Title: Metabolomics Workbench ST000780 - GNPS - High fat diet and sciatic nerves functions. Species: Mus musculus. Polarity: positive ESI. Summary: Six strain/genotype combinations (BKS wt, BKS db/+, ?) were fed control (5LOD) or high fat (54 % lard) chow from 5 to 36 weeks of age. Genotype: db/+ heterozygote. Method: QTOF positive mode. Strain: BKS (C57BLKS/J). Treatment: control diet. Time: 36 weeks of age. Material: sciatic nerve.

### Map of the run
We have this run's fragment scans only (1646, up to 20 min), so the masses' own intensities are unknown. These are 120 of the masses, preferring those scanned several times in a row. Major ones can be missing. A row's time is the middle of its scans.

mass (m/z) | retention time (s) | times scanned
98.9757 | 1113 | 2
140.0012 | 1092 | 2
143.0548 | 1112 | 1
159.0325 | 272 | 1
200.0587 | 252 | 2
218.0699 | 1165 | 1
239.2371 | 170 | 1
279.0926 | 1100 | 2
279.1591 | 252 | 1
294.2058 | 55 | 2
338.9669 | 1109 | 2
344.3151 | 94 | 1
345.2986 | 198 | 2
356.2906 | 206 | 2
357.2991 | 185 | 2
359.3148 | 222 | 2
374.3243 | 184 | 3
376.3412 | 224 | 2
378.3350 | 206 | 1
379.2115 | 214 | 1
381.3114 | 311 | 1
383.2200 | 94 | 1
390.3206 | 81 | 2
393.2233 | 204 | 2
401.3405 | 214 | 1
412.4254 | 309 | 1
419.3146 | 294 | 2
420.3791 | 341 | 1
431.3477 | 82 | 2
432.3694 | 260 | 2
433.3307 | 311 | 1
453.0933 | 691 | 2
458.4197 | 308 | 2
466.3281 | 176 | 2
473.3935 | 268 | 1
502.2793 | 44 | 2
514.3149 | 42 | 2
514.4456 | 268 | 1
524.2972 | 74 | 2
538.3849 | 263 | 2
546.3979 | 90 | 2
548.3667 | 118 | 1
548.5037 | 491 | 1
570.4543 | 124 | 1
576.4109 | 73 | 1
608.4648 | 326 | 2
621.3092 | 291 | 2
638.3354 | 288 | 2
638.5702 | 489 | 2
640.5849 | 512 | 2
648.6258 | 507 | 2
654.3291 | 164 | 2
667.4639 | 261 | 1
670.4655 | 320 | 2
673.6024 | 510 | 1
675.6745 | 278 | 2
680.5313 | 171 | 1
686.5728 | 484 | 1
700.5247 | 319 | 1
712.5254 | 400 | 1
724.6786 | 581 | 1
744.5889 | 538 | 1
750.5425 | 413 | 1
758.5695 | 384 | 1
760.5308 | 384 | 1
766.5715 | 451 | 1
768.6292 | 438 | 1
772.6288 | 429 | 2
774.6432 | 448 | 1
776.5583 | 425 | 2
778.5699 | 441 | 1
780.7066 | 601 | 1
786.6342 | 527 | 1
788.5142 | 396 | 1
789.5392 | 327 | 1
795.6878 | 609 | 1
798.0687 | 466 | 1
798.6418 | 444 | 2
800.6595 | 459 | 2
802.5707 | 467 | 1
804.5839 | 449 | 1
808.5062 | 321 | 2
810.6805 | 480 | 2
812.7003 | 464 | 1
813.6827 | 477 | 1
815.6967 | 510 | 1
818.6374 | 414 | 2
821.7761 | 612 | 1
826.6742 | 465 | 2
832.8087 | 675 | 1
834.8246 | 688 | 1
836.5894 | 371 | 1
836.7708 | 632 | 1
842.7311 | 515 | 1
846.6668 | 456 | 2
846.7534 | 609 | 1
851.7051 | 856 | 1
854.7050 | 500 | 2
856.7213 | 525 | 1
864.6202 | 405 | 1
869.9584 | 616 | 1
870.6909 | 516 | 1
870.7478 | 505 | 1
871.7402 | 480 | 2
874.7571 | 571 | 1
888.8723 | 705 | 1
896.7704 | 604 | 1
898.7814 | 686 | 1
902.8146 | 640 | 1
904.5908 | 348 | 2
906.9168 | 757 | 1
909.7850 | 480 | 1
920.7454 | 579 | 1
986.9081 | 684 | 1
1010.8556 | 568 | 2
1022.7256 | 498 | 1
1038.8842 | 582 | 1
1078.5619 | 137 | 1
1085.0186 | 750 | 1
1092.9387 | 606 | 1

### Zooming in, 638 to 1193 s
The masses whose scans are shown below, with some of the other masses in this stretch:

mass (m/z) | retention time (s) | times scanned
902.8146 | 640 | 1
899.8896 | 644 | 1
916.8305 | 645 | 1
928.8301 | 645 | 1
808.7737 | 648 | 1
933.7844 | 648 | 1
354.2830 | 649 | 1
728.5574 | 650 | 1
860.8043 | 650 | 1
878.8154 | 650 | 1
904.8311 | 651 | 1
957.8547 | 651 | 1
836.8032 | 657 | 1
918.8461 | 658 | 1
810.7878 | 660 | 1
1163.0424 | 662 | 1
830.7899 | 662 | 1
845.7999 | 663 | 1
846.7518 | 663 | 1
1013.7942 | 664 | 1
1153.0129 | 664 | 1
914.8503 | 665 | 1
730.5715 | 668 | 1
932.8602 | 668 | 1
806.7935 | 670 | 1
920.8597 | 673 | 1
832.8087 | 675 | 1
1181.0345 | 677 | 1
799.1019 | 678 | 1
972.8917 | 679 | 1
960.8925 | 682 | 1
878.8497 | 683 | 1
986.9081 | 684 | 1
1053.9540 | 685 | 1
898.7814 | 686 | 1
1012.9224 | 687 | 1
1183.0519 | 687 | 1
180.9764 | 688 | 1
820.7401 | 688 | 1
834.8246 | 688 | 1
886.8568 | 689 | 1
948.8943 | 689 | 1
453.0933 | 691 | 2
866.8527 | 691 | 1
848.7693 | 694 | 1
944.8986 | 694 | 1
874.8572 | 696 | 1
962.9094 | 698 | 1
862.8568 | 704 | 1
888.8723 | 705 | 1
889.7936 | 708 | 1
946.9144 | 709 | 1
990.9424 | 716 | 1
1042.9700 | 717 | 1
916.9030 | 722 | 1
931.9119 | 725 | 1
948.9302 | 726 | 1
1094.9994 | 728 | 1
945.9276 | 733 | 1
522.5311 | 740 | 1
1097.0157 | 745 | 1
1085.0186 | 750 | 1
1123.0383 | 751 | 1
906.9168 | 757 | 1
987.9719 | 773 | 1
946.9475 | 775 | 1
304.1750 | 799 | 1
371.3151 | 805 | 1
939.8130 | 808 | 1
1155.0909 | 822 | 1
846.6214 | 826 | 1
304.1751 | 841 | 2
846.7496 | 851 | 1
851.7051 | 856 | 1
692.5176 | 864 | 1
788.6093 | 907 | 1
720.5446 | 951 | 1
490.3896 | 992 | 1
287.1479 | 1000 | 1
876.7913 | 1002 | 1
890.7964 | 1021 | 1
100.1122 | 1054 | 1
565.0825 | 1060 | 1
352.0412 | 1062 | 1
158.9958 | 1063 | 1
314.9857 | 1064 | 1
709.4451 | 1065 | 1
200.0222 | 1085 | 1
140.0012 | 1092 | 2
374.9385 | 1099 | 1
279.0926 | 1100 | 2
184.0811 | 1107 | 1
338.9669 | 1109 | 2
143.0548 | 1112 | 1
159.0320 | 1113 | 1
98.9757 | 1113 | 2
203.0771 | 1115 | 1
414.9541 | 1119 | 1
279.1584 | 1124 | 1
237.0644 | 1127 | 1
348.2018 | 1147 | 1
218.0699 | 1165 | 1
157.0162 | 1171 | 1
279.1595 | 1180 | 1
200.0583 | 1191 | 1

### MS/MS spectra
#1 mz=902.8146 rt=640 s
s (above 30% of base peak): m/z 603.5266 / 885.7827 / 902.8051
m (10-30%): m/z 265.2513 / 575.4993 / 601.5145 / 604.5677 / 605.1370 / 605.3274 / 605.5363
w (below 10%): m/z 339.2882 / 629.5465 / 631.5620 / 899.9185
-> Formula only (level 4): ion C57H108NO6+; adduct uncertain.
Annotated peaks: 605.5363: C38H71NO4+• | 604.5677: C39H74NO3+ | 603.5266: C38H69NO4+• | 339.2882: C21H39O3+

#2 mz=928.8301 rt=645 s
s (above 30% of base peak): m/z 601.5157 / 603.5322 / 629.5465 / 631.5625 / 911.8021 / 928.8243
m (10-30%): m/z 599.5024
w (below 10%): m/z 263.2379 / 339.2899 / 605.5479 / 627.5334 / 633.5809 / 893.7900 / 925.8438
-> triacylglycerol; TG 56:4; C59H106O6; [M+NH4]+.
Annotated peaks: 928.8243: C59H110NO6+ (precursor) | 633.5809: C41H77O4+ | 627.5334: C41H71O4+ | 605.5479: C39H73O4+ | 603.5322: C39H71O4+ | 599.5024: C39H67O4+ | 339.2899: C21H39O3+ | 263.2379: C18H31O+

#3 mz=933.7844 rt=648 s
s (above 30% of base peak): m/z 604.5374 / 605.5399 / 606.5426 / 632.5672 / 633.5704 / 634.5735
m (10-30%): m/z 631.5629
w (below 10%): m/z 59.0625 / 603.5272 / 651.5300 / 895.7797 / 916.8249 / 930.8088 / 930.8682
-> Elutes with scan 2, and the two masses fit one molecule, C59H106O6, as [M+NH4]+ there and [M+Na]+ here. Without that clue: Best ion formula, uncertain: C61H105O6+.

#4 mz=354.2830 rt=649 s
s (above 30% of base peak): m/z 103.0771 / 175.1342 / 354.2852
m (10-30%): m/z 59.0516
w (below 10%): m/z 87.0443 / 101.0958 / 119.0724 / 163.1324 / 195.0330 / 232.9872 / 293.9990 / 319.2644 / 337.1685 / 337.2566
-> Mass differences fit NH3 to 337.2566. Small ions: 163.1324 C8H19O3+, 87.0443 C4H7O2+.

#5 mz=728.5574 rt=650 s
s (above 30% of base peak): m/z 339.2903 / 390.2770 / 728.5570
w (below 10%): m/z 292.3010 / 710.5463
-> Likely formula C41H78NO7P ([M+H]+, ion C41H79NO7P+). (p = 1.00). Likely class: Glycerophospholipids.
Annotated peaks: 728.5570: C41H79NO7P+ (precursor) | 390.2770: C20H41NO4P+ | 339.2903: C21H39O3+

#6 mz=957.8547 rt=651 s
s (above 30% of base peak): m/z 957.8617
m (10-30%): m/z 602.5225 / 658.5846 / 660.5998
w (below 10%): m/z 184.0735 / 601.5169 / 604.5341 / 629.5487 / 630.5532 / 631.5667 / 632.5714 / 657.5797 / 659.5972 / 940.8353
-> Best ion formula, uncertain: C60H113N2O6+. This ion alone may not settle the call. (p = 0.72).
Annotated peaks: 957.8617: C60H113N2O6+ (precursor) | 940.8353: C60H110NO6+ loss of NH3 | 604.5341: C38H70NO4+

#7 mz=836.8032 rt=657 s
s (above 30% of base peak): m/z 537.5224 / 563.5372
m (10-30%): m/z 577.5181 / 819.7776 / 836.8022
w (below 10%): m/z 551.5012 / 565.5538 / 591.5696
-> Ion formula C53H106NO5+; adduct and structure open.

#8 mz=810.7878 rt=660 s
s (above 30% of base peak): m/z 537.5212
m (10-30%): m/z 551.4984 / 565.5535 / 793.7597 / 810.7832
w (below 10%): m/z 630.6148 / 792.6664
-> Ion formula C51H104NO5+; adduct and structure open. A better scan would help confirm this.

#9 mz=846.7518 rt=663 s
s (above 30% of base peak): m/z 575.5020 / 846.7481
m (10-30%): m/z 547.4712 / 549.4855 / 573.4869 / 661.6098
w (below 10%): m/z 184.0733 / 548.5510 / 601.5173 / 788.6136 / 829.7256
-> [M+NH4]+ of TG 50:3, C53H96O6 (rule-based lipid annotation). Only the total of carbons and double bonds is known.
Annotated peaks: 846.7481: C53H100NO6+ (precursor) | 829.7256: C53H97O6+ loss of NH3 | 601.5173: C39H69O4+ | 575.5020: C37H67O4+ | 573.4869: C37H65O4+ | 549.4855: C35H65O4+ | 547.4712: C35H63O4+

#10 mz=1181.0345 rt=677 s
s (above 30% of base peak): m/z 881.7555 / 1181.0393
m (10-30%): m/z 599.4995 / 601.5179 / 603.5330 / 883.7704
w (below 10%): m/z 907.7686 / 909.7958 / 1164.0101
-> Best ion formula, uncertain: C75H138NO8+. (p = 0.65). Likely class: Glycerolipids.
Annotated peaks: 1181.0393: C75H138NO8+ (precursor) | 1164.0101: C75H135O8+ loss of NH3 | 909.7958: C59H105O6+ | 881.7555: C57H101O6+

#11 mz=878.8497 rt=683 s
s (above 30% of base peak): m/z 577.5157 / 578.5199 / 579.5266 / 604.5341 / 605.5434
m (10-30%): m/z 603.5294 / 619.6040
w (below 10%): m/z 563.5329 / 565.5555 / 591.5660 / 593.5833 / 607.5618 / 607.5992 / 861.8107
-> Best ion formula, uncertain: C56H112NO5+.

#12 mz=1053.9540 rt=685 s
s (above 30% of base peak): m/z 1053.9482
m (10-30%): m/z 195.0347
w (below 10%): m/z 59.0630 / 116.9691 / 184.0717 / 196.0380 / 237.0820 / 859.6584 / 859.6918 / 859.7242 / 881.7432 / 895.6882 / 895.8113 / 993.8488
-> Best ion formula, uncertain: C67H125N2O6+. This ion alone may not settle the call.

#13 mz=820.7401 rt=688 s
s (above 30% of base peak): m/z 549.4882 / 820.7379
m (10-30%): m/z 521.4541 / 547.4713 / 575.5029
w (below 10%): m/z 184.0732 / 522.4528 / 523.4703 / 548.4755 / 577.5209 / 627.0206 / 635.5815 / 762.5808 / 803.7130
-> Level 3: TG 48:2 | C51H94O6 | [M+NH4]+. Sum composition; the individual chains are not resolved.
Annotated peaks: 820.7379: C51H98NO6+ (precursor) | 803.7130: C51H95O6+ loss of NH3 | 577.5209: C37H69O4+ | 575.5029: C37H67O4+ | 549.4882: C35H65O4+ | 547.4713: C35H63O4+ | 523.4703: C33H63O4+ | 521.4541: C33H61O4+

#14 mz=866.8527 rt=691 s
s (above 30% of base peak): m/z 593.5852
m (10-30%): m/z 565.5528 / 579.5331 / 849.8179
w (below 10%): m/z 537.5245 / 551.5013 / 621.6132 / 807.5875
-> Best ion formula, uncertain: C55H112NO5+.
Annotated peaks: 593.5852: C39H77O3+ | 537.5245: C35H69O3+

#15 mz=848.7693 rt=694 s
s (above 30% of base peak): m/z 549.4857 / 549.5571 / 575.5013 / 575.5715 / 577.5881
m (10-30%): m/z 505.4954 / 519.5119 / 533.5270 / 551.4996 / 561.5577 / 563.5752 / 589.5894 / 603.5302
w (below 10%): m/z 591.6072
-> triacylglycerol; TG 50:2; C53H98O6; [M+NH4]+. Only the total of carbons and double bonds is known.
Annotated peaks: 591.6072: C40H79O2+ | 589.5894: C40H77O2+ | 575.5013: C37H67O4+ | 563.5752: C38H75O2+ | 549.4857: C35H65O4+ | 533.5270: C36H69O2+ | 519.5119: C35H67O2+

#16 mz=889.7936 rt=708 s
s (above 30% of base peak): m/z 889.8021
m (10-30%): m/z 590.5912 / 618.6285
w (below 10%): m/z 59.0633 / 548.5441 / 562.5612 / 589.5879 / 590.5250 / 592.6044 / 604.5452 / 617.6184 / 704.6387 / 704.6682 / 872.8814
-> Best ion formula, uncertain: C55H105N2O6+. This ion alone may not settle the call. (p = 0.60).
Annotated peaks: 889.8021: C55H105N2O6+ (precursor) | 604.5452: C39H72O4+• | 592.6044: C39H78NO2+ | 590.5912: C39H76NO2+ | 548.5441: C36H70NO2+

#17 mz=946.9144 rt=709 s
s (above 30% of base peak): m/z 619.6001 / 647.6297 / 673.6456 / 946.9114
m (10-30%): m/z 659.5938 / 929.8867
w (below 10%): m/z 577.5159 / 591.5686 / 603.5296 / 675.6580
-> Ion formula C61H120NO5+; adduct and structure open. A better scan would help confirm this.

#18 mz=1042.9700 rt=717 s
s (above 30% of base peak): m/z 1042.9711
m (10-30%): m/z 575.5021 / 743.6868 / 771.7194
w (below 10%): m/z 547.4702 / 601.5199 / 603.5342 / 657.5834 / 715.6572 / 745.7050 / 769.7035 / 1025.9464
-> Ion formula C67H128NO6+; adduct and structure open. (p = 0.99). Likely class: Glycerolipids.
Annotated peaks: 1042.9711: C67H128NO6+ (precursor) | 1025.9464: C67H125O6+ loss of NH3 | 771.7194: C51H95O4+ | 769.7035: C51H93O4+ | 745.7050: C49H93O4+ | 715.6572: C47H87O4+ | 603.5342: C39H71O4+ | 575.5021: C37H67O4+

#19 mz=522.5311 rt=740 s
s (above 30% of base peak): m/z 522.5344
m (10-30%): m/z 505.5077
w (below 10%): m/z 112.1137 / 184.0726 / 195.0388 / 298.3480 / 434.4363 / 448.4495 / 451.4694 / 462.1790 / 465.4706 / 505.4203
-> Tentative formulas, best first: C33H68N3O+, score 0.84. If right, neutral C33H67N3O, [M+H]+. Under C33H68N3O+: fragments: 505.5077 C33H65N2O+, 448.4495 C30H58NO+, 434.4363 C29H56NO+, 298.3480 C20H44N+. Mass differences fit NH3 to 505.5077.

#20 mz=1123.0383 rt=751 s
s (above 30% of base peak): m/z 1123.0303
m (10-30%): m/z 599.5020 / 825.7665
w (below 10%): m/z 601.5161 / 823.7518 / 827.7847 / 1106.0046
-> Best ion formula, uncertain: C73H136NO6+.
Annotated peaks: 1123.0303: C73H136NO6+ (precursor) | 827.7847: C55H103O4+ | 825.7665: C55H101O4+ | 823.7518: C55H99O4+

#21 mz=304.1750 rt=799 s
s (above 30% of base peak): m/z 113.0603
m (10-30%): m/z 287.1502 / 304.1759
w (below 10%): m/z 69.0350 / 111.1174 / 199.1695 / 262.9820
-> [M+NH4]+ of C14H22O6; a weak lead is C=C(C)C(=O)OCCOCCOCCOC(=O)C(=C)C or something close to it. (p = 0.52). Likely class: Carboxylic acids and derivatives.
Annotated peaks: 304.1759: C14H26NO6+ (precursor) | 287.1502: C14H23O6+ loss of NH3 | 199.1695: C12H23O2+ loss of C2H3NO4 | 113.0603: C6H9O2+ loss of C8H17NO4
Ranked candidates for C14H22O6 [M+NH4]+: C=C(C)C(=O)OCCOCCOCCOC(=O)C(=C)C (47%) | other (53%)

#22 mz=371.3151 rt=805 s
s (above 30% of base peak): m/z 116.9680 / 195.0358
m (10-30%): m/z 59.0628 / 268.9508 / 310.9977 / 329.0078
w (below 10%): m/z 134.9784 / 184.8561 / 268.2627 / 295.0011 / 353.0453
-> Best ion formula, uncertain: C22H43O4+. The call may need more than this one scan. Much of the strong signal is not assigned to this ion.

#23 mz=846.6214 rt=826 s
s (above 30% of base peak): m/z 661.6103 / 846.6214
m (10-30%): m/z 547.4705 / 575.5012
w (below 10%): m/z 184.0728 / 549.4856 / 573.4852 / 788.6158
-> Fragments are those of a phosphatidylserine. Mass fits PS 40:1, C46H88NO10P, as [M+H]+. Sum composition; the individual chains are not resolved.
Annotated peaks: 846.6214: C46H89NO10P+ (precursor) | 788.6158: C44H87NO8P+ loss of C2H2O2 | 661.6103: C43H81O4+ loss of C3H8NO6P | 575.5012: C37H67O4+ | 573.4852: C37H65O4+ | 549.4856: C35H65O4+ | 547.4705: C35H63O4+

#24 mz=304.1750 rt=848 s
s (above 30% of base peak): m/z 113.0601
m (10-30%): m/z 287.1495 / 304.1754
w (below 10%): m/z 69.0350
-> [M+NH4]+ of C14H22O6; a weak lead is C=C(C)C(=O)OCCOCCOCCOC(=O)C(=C)C or something close to it. (p = 0.52). Likely class: Carboxylic acids and derivatives.
Annotated peaks: 304.1754: C14H26NO6+ (precursor) | 287.1495: C14H23O6+ loss of NH3 | 113.0601: C6H9O2+ loss of C8H17NO4
Ranked candidates for C14H22O6 [M+NH4]+: C=C(C)C(=O)OCCOCCOCCOC(=O)C(=C)C (47%) | other (53%)

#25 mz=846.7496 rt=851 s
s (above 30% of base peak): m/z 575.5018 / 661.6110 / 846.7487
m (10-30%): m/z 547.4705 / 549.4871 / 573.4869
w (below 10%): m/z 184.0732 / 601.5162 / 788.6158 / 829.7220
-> Level 3: TG 50:3 | C53H96O6 | [M+NH4]+. Sum composition; the individual chains are not resolved.
Annotated peaks: 846.7487: C53H100NO6+ (precursor) | 661.6110: C43H81O4+ loss of C10H19NO2 | 575.5018: C37H67O4+ | 573.4869: C37H65O4+ | 549.4871: C35H65O4+ | 547.4705: C35H63O4+

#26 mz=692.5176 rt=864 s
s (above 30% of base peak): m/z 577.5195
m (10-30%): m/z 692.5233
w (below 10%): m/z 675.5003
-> Tentative formulas, best first: C37H75NO8P+, score 0.22.

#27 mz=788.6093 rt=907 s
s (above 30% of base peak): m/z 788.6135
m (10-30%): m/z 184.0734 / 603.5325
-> Probably PC 36:1, C44H86NO8P, as [M+H]+. A better scan would help confirm this. (p = 0.80).
Annotated peaks: 788.6135: C44H87NO8P+ (precursor) | 603.5325: C39H71O4+ | 184.0734: C5H15NO4P+

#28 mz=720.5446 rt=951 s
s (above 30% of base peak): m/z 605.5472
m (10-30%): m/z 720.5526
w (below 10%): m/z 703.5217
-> Best ion formula, uncertain: C39H77NO8P+. The selected precursor is its M+2 isotope peak.

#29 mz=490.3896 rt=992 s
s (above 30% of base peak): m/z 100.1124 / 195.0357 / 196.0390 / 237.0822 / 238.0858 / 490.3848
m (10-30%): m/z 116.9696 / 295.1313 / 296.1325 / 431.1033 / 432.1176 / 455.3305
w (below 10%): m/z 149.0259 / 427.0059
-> Small ions: 100.1124 C6H14N+.

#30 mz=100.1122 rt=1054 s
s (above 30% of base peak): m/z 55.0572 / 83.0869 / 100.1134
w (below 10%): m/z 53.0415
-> Ion formula C6H14N+; adduct and structure open.

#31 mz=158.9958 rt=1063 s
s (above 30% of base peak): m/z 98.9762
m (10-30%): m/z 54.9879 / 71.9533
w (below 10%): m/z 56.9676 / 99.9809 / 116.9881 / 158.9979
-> Likely inorganic or metal-containing ion. (p = 0.80)

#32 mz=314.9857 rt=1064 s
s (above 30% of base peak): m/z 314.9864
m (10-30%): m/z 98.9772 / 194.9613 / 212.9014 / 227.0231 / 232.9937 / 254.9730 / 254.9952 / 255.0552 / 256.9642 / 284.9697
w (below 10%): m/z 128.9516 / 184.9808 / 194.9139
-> Likely inorganic or metal-containing ion. (p = 0.80)

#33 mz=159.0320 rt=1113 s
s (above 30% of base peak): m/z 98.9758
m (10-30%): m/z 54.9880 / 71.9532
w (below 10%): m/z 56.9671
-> Likely inorganic or metal-containing ion. (p = 0.80)

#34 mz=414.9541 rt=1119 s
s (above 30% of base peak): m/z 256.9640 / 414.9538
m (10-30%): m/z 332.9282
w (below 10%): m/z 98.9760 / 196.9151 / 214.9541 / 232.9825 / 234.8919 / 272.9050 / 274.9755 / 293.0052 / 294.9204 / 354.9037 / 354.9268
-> Likely inorganic or metal-containing ion. (p = 0.80)

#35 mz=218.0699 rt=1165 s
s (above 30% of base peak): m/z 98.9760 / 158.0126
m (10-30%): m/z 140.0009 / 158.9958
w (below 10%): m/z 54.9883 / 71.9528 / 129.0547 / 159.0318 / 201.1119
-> Probably not a sample metabolite as such: calcium adduct ion, CaC7H16NO4+. (p = 0.62)

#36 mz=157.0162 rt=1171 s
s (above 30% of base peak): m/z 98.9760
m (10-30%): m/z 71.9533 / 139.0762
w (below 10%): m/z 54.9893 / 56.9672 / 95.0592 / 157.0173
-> Likely inorganic or metal-containing ion. (p = 0.80)

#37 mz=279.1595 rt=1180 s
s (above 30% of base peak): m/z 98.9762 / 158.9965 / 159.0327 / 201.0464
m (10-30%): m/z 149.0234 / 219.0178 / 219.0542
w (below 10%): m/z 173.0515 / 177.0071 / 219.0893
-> Probably not a sample metabolite as such: calcium adduct ion, CaC10H27N2O4+. (p = 0.73)

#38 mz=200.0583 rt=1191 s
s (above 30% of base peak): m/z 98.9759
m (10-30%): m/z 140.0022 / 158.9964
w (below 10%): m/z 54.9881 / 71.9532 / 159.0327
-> Probably not a sample metabolite as such: calcium adduct ion, CaC7H14NO3+. (p = 0.58)

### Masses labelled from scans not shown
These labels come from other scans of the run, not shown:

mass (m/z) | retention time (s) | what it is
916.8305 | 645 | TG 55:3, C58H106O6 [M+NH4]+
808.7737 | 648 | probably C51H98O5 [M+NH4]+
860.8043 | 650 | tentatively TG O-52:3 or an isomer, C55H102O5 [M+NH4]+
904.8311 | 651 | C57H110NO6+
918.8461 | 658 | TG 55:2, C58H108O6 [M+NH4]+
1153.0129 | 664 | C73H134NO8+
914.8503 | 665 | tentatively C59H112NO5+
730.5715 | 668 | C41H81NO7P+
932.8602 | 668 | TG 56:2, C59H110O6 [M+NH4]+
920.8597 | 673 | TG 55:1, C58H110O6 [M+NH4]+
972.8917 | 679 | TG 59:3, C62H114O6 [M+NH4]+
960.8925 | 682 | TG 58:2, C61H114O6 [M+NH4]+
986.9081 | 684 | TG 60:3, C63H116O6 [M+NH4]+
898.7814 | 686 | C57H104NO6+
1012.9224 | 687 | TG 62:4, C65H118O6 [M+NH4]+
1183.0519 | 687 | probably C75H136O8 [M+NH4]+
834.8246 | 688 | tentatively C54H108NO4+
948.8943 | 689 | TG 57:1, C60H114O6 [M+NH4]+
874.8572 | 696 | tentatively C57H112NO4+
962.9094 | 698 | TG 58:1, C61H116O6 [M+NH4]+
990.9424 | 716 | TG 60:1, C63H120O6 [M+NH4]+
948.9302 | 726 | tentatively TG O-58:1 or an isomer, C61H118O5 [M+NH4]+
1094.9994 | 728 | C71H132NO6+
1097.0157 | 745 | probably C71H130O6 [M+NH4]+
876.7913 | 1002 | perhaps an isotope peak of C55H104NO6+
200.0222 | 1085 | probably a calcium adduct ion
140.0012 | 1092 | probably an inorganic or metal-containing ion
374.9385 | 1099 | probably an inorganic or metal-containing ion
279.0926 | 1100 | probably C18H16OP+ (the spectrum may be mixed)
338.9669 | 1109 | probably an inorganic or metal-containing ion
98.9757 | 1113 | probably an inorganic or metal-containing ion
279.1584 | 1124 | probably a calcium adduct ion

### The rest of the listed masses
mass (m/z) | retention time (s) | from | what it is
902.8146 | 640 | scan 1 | C57H108NO6+
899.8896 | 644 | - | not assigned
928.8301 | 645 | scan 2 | TG 56:4, C59H106O6 [M+NH4]+
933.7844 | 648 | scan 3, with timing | tentatively C61H105O6+, though it may just be [M+Na]+ of the molecule that gives 928.8301 (TG 56:4)
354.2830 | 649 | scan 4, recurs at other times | not assigned (perhaps background, or a peak's tail)
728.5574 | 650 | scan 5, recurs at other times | probably C41H78NO7P [M+H]+ (perhaps background, or a peak's tail)
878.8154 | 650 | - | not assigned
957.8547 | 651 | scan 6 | tentatively C60H113N2O6+
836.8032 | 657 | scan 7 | probably C53H106NO5+
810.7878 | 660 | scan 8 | probably C51H104NO5+
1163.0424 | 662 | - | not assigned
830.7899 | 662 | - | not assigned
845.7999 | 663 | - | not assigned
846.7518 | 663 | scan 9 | TG 50:3, C53H96O6 [M+NH4]+
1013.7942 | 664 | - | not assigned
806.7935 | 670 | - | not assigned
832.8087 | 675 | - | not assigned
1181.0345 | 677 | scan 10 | tentatively C75H138NO8+
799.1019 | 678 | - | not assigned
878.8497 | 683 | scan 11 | tentatively C56H112NO5+
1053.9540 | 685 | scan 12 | tentatively C67H125N2O6+
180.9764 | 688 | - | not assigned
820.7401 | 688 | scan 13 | TG 48:2, C51H94O6 [M+NH4]+
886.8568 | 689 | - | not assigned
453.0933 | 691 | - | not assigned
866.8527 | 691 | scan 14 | tentatively C55H112NO5+
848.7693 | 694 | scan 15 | TG 50:2, C53H98O6 [M+NH4]+
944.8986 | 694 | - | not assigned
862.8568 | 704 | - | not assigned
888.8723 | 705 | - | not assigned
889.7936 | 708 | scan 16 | tentatively C55H105N2O6+
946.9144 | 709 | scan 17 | probably C61H120NO5+
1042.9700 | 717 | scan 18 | C67H128NO6+
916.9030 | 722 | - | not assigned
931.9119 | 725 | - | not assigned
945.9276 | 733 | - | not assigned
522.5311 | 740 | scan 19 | not assigned
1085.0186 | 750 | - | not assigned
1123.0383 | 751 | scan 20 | tentatively C73H136NO6+
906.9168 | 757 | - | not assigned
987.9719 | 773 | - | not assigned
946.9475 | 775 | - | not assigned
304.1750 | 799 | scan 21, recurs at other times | tentatively C=C(C)C(=O)OCCOCCOCCOC(=O)C(=C)C or an isomer, C14H22O6 [M+NH4]+, usually a lab contaminant (perhaps background, or a peak's tail)
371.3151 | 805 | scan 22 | tentatively C22H43O4+ (the spectrum may be mixed)
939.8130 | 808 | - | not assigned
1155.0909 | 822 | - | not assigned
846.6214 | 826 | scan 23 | PS 40:1, C46H88NO10P [M+H]+
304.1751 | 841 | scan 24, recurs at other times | tentatively C=C(C)C(=O)OCCOCCOCCOC(=O)C(=C)C or an isomer, C14H22O6 [M+NH4]+, usually a lab contaminant (perhaps background, or a peak's tail)
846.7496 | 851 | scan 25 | TG 50:3, C53H96O6 [M+NH4]+
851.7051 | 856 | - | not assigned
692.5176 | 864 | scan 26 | not assigned
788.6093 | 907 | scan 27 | likely PC 36:1, C44H86NO8P [M+H]+
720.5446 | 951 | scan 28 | perhaps an isotope peak of C39H77NO8P+
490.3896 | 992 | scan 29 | not assigned
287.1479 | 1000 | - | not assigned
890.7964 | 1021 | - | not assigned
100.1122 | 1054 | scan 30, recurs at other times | probably C6H14N+ (perhaps background, or a peak's tail)
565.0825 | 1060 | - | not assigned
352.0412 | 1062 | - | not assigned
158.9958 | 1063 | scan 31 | probably an inorganic or metal-containing ion
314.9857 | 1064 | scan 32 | probably an inorganic or metal-containing ion
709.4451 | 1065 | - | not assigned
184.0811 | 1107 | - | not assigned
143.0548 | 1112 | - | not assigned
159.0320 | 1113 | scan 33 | probably an inorganic or metal-containing ion
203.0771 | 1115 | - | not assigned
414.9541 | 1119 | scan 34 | probably an inorganic or metal-containing ion
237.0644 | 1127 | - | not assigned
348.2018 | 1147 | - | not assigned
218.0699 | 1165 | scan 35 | probably a calcium adduct ion
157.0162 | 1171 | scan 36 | probably an inorganic or metal-containing ion
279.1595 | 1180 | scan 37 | probably a calcium adduct ion
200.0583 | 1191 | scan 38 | probably a calcium adduct ion